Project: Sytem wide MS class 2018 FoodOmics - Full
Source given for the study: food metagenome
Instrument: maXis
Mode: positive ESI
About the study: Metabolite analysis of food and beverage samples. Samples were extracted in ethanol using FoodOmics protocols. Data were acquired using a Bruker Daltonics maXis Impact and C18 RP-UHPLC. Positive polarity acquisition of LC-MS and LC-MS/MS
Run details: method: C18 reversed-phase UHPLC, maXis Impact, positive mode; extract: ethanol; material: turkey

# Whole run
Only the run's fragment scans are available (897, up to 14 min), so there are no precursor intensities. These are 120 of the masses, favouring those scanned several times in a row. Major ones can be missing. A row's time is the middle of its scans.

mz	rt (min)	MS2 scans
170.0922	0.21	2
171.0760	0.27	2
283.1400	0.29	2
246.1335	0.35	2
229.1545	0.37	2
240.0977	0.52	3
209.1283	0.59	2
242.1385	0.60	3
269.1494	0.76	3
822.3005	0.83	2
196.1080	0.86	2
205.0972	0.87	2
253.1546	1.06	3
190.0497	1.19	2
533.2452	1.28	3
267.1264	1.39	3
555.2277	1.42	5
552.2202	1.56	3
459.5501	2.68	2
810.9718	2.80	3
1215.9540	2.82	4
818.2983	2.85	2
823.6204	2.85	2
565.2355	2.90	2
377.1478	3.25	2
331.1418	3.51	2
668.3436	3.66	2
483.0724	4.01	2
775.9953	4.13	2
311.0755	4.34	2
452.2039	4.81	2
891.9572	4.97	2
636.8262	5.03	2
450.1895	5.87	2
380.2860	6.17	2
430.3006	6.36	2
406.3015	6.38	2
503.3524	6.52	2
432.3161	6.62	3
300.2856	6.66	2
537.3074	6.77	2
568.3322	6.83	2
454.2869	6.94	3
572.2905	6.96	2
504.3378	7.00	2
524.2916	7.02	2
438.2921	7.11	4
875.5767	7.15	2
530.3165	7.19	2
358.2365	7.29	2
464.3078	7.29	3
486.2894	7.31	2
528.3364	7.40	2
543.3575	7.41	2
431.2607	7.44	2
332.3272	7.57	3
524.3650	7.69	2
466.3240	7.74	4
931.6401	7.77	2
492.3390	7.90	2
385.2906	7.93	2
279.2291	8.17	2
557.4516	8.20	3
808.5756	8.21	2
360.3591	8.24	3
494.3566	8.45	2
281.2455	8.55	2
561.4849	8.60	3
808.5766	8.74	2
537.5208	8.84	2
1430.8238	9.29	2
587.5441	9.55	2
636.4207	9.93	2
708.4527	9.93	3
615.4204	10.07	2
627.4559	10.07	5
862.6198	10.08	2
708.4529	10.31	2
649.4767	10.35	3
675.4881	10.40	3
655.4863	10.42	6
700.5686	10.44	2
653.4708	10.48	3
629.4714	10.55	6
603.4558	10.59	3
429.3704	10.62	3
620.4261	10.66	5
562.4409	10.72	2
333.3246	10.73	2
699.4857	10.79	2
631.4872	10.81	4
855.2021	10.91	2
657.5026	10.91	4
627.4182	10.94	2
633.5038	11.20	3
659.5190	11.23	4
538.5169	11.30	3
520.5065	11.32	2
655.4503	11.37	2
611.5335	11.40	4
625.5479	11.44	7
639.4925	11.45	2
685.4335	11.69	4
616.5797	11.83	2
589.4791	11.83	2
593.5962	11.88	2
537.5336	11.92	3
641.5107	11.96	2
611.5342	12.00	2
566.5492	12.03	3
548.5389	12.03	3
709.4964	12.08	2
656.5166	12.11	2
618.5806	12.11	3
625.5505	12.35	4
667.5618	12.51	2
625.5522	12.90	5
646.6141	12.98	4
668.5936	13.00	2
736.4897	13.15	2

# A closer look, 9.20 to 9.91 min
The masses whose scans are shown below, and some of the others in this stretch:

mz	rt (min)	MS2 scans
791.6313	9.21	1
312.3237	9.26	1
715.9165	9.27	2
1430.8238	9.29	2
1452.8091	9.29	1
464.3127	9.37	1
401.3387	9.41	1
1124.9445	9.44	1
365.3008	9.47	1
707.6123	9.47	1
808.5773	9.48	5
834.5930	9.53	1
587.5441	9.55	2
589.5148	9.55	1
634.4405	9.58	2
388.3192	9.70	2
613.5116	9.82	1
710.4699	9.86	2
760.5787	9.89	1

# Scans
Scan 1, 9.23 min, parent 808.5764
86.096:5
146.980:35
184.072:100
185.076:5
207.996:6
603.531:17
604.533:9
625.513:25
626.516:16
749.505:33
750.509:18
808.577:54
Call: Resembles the [M+Na]+ spectrum of PC 36:1 (m/z 810.5983); the precursor differs by -H2. So [M+Na]+ of C44H84NO8P. Reads as two fewer hydrogens (one more ring or double bond). The formula is firmer than the structure.
Annotated peaks:
  808.577: C44H84NNaO8P+ (precursor)
  749.505: C41H75NaO8P+ (loss of C3H9N)
  146.980: C2H5NaO4P+

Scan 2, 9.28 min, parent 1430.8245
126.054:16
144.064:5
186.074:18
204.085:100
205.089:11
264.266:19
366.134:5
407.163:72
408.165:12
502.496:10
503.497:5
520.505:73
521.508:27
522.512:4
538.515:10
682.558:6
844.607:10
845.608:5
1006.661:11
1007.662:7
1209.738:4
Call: C68H124N3O28+; most likely C68H123N3O28 as [M+H]+. No structure assigned. Estimated probability 0.98. Likely class: Sphingolipids.
Structure candidates for C68H123N3O28 [M+H]+, most likely first:
  Forssman d18:1/16:0, CCCCCCCCCCCCCC=CC(O)C(COC1OC(CO)C(OC2OC(CO)C(OC3OC(CO)C(O)C(OC4OC(CO)C(O)C(OC5OC(CO)C(O)C(O)C5NC(C)=O)C4NC(C)=O)C3O)C(O)C2O)C(O)C1O)NC(=O)CCCCCCCCCCCCCCC (19%)
  i-Forssman d18:1/16:0, CCCCCCCCCCCCCC=CC(O)C(COC1OC(CO)C(OC2OC(CO)C(O)C(OC3OC(CO)C(O)C(OC4OC(CO)C(O)C(OC5OC(CO)C(O)C(O)C5NC(C)=O)C4NC(C)=O)C3O)C2O)C(O)C1O)NC(=O)CCCCCCCCCCCCCCC (17%)
  CCCCCCCCCCCCCC=CC(O)C(COC1OC(CO)C(OC2OC(CO)C(OC3OC(CO)C(O)C(OC4OC(COC5OC(CO)C(O)C(O)C5NC(C)=O)C(O)C(O)C4NC(C)=O)C3O)C(O)C2O)C(O)C1O)NC(=O)CCCCCCCCCCCCCCC (4%)
  none of these (60%)
Annotated peaks:
  502.496: C34H64NO+
  264.266: C18H34N+
  204.085: C8H14NO5+
  186.074: C8H12NO4+
  144.064: C6H10NO3+
  126.054: C6H8NO2+

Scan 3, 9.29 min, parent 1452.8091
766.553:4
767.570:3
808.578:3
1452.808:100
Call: Comes out with scan 2, and the two masses fit one molecule, C68H123N3O28, as [M+H]+ there and [M+Na]+ here. So this ion is probably C68H123N3NaO28+.

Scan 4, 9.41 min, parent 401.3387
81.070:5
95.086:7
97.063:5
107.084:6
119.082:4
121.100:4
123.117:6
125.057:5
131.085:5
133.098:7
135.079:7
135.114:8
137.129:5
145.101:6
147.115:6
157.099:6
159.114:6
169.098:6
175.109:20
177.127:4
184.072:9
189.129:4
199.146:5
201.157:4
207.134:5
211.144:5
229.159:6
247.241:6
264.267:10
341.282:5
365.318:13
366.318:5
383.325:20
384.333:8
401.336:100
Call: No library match. Tentative formulas, best first: C27H45O2+, score 0.85. If C27H45O2+: fragments: 383.325 C27H43O+, 365.318 C27H41+, 341.282 C24H37O+, 247.241 C18H31+, 229.159 C16H21O+, 207.134 C13H19O2+, 199.146 C15H19+, 177.127 C12H17O+, 175.109 C12H15O+, 169.098 C13H13+, 159.114 C12H15+, 157.099 C12H13+, 147.115 C11H15+, 145.101 C11H13+, 135.079 C9H11O+, 131.085 C10H11+, 125.057 C7H9O2+, 121.100 C9H13+, 107.084 C8H11+, 97.063 C6H9O+, 95.086 C7H11+, 81.070 C6H9+. Precursor loses H2O to 383.325, 2 H2O to 365.318.

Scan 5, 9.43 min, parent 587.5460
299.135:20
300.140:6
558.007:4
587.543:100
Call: Composition C36H72N2NaO2+; not identified further. Another ion of the same compound would help confirm this.

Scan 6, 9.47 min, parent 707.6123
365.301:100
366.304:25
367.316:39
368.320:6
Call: Ion formula probably C42H84NaO6+. Estimated probability 0.89.

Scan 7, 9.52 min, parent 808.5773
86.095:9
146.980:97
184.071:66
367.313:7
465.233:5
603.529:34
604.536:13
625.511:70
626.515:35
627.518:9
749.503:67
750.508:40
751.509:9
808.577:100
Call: Composition C44H84NNaO8P+; not identified further. Estimated probability 0.95. Likely class: Glycerophospholipids.
Annotated peaks:
  808.577: C44H84NNaO8P+ (precursor)
  749.503: C41H75NaO8P+ (loss of C3H9N)
  626.515: C35H74NNaO4P+ (loss of C9H10O4)
  465.233: C23H39NaO6P+
  367.313: C21H44NaO3+
  146.980: C2H5NaO4P+
  86.095: C5H12N+

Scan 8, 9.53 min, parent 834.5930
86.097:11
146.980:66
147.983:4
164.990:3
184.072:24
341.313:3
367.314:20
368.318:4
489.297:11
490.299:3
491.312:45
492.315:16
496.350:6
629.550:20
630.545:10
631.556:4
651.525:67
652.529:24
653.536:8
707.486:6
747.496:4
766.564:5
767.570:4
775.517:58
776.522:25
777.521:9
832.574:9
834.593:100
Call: Ion formula probably C46H86NNaO8P+. Estimated probability 0.59. Likely class: Glycerophospholipids.
Annotated peaks:
  834.593: C46H86NNaO8P+ (precursor)
  775.517: C43H77NaO8P+ (loss of C3H9N)
  707.486: C39H73NaO7P+ (loss of C7H13NO)
  629.550: C41H73O4+
  491.312: C25H48O7P+
  489.297: C25H46O7P+
  164.990: C2H7NaO5P+
  146.980: C2H5NaO4P+
  86.097: C5H12N+

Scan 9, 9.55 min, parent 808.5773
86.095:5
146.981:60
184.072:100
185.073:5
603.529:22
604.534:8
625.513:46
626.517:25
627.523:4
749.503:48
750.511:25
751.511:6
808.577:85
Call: Composition C44H84NNaO8P+; not identified further. Estimated probability 0.95. Likely class: Glycerophospholipids. Another ion of the same compound would help confirm this.
Annotated peaks:
  808.577: C44H84NNaO8P+ (precursor)
  751.511: C41H77NaO8P+ (loss of C3H7N)
  749.503: C41H75NaO8P+ (loss of C3H9N)
  146.981: C2H5NaO4P+
  86.095: C5H12N+

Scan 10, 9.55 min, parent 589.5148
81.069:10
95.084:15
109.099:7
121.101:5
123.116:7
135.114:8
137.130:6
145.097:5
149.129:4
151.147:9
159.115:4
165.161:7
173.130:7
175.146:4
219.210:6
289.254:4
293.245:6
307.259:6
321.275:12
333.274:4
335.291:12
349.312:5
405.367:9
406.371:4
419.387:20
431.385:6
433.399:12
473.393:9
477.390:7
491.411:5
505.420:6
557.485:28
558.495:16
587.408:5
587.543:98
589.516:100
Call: Ion formula probably C38H69O4+. Estimated probability 0.53.
Annotated peaks:
  589.516: C38H69O4+ (precursor)
  557.485: C37H65O3+ (loss of CH4O)
  505.420: C32H57O4+ (loss of C6H12)
  477.390: C30H53O4+ (loss of C8H16)
  473.393: C31H53O3+ (loss of C7H16O)
  433.399: C29H53O2+ (loss of C9H16O2)
  431.385: C29H51O2+ (loss of C9H18O2)
  419.387: C28H51O2+ (loss of C10H18O2)
  405.367: C27H49O2+ (loss of C11H20O2)
  335.291: C22H39O2+
  333.274: C22H37O2+
  321.275: C21H37O2+
  307.259: C20H35O2+
  293.245: C19H33O2+
  219.210: C16H27+
  175.146: C13H19+
  173.130: C13H17+
  165.161: C12H21+
  159.115: C12H15+
  151.147: C11H19+
  137.130: C10H17+
  135.114: C10H15+
  123.116: C9H15+
  121.101: C9H13+
  109.099: C8H13+
  95.084: C7H11+
  81.069: C6H9+

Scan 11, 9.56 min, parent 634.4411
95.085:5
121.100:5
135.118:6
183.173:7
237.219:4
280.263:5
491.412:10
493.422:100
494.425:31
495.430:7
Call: Level 3: PE 28:1 | C33H64NO8P | [M+H]+.
Annotated peaks:
  493.422: C31H57O4+ (loss of C2H8NO4P)
  280.263: C18H34NO+
  237.219: C16H29O+
  183.173: C12H23O+
  121.100: C9H13+
  95.085: C7H11+

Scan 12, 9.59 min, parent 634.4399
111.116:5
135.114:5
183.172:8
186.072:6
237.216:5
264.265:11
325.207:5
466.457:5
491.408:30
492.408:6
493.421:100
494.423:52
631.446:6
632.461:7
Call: Level 3: PE 28:1 | C33H64NO8P | [M+H]+. Sum composition; the individual chains are not resolved.
Annotated peaks:
  493.421: C31H57O4+ (loss of C2H8NO4P)
  491.408: C31H55O4+
  466.457: C30H60NO2+ (loss of C3H5O6P)
  264.265: C18H34N+
  183.172: C12H23O+
  135.114: C10H15+
  111.116: C8H15+

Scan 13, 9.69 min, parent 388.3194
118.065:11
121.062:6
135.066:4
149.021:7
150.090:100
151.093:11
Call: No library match. Tentative formulas, best first: C25H42NO2+, score 0.69. Top candidate: [M+H]+ of C25H41NO2. If C25H42NO2+: assigned ions: 150.090 C9H12NO+, 118.065 C8H8N+.

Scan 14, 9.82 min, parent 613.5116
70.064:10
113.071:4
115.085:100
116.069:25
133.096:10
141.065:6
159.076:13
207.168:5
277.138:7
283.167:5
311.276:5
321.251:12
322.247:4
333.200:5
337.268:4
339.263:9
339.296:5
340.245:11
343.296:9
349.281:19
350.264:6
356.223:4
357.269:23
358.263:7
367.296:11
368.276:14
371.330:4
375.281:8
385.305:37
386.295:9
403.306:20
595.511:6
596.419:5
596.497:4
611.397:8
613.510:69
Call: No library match. No formula scored well. Fragments with one fitting formula: 116.069 C5H10NO2+, 115.085 C5H11N2O+, 70.064 C4H8N+.

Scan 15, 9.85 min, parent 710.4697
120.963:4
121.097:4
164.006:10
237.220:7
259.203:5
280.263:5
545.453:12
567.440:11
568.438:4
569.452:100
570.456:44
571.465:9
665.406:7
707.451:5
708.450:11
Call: phosphatidylethanolamine; PE 34:5; C39H68NO8P; [M+H]+. Only the total of carbons and double bonds is known.
Annotated peaks:
  665.406: C37H62O8P+ (loss of C2H7N)
  571.465: C37H63O4+ (loss of C2H6NO4P)
  569.452: C37H61O4+ (loss of C2H8NO4P)
  567.440: C37H59O4+
  545.453: C35H61O4+ (loss of C4H8NO4P)
  280.263: C18H34NO+
  259.203: C18H27O+
  237.220: C16H29O+

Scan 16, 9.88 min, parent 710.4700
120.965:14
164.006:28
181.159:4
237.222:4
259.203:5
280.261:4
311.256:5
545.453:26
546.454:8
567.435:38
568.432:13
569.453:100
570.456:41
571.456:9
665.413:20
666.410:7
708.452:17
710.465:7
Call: [M+H]+ of PE 34:5, C39H68NO8P (rule-based lipid annotation). Sum composition; the individual chains are not resolved.
Annotated peaks:
  710.465: C39H69NO8P+ (precursor)
  666.410: C36H61NO8P+ (loss of C3H8)
  665.413: C37H62O8P+ (loss of C2H7N)
  569.453: C37H61O4+ (loss of C2H8NO4P)
  545.453: C35H61O4+ (loss of C4H8NO4P)
  311.256: C19H35O3+
  280.261: C18H34NO+
  259.203: C18H27O+

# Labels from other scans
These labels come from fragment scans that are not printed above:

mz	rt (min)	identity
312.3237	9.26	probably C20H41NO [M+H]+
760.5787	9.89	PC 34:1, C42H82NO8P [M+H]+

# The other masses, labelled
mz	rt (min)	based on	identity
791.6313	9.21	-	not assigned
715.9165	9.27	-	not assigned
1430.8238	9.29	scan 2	probably C68H123N3O28 [M+H]+
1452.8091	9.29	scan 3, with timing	probably [M+Na]+ of the molecule that gives 1430.8238 (C68H123N3O28)
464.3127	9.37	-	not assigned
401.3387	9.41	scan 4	not assigned
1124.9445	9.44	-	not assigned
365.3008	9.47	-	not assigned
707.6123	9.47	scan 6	tentatively C42H84NaO6+
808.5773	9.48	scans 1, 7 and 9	probably C44H84NO8P [M+Na]+
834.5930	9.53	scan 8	tentatively C46H86NNaO8P+
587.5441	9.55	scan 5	probably C36H72N2NaO2+
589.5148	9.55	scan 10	tentatively C38H69O4+
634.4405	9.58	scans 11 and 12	PE 28:1, C33H64NO8P [M+H]+
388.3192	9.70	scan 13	not assigned
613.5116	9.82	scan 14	not assigned
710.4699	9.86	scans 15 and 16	PE 34:5, C39H68NO8P [M+H]+

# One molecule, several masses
- At 9.29 min, 2 masses probably come from one molecule, C68H123N3O28: 1430.8238 [M+H]+ and 1452.8091 [M+Na]+.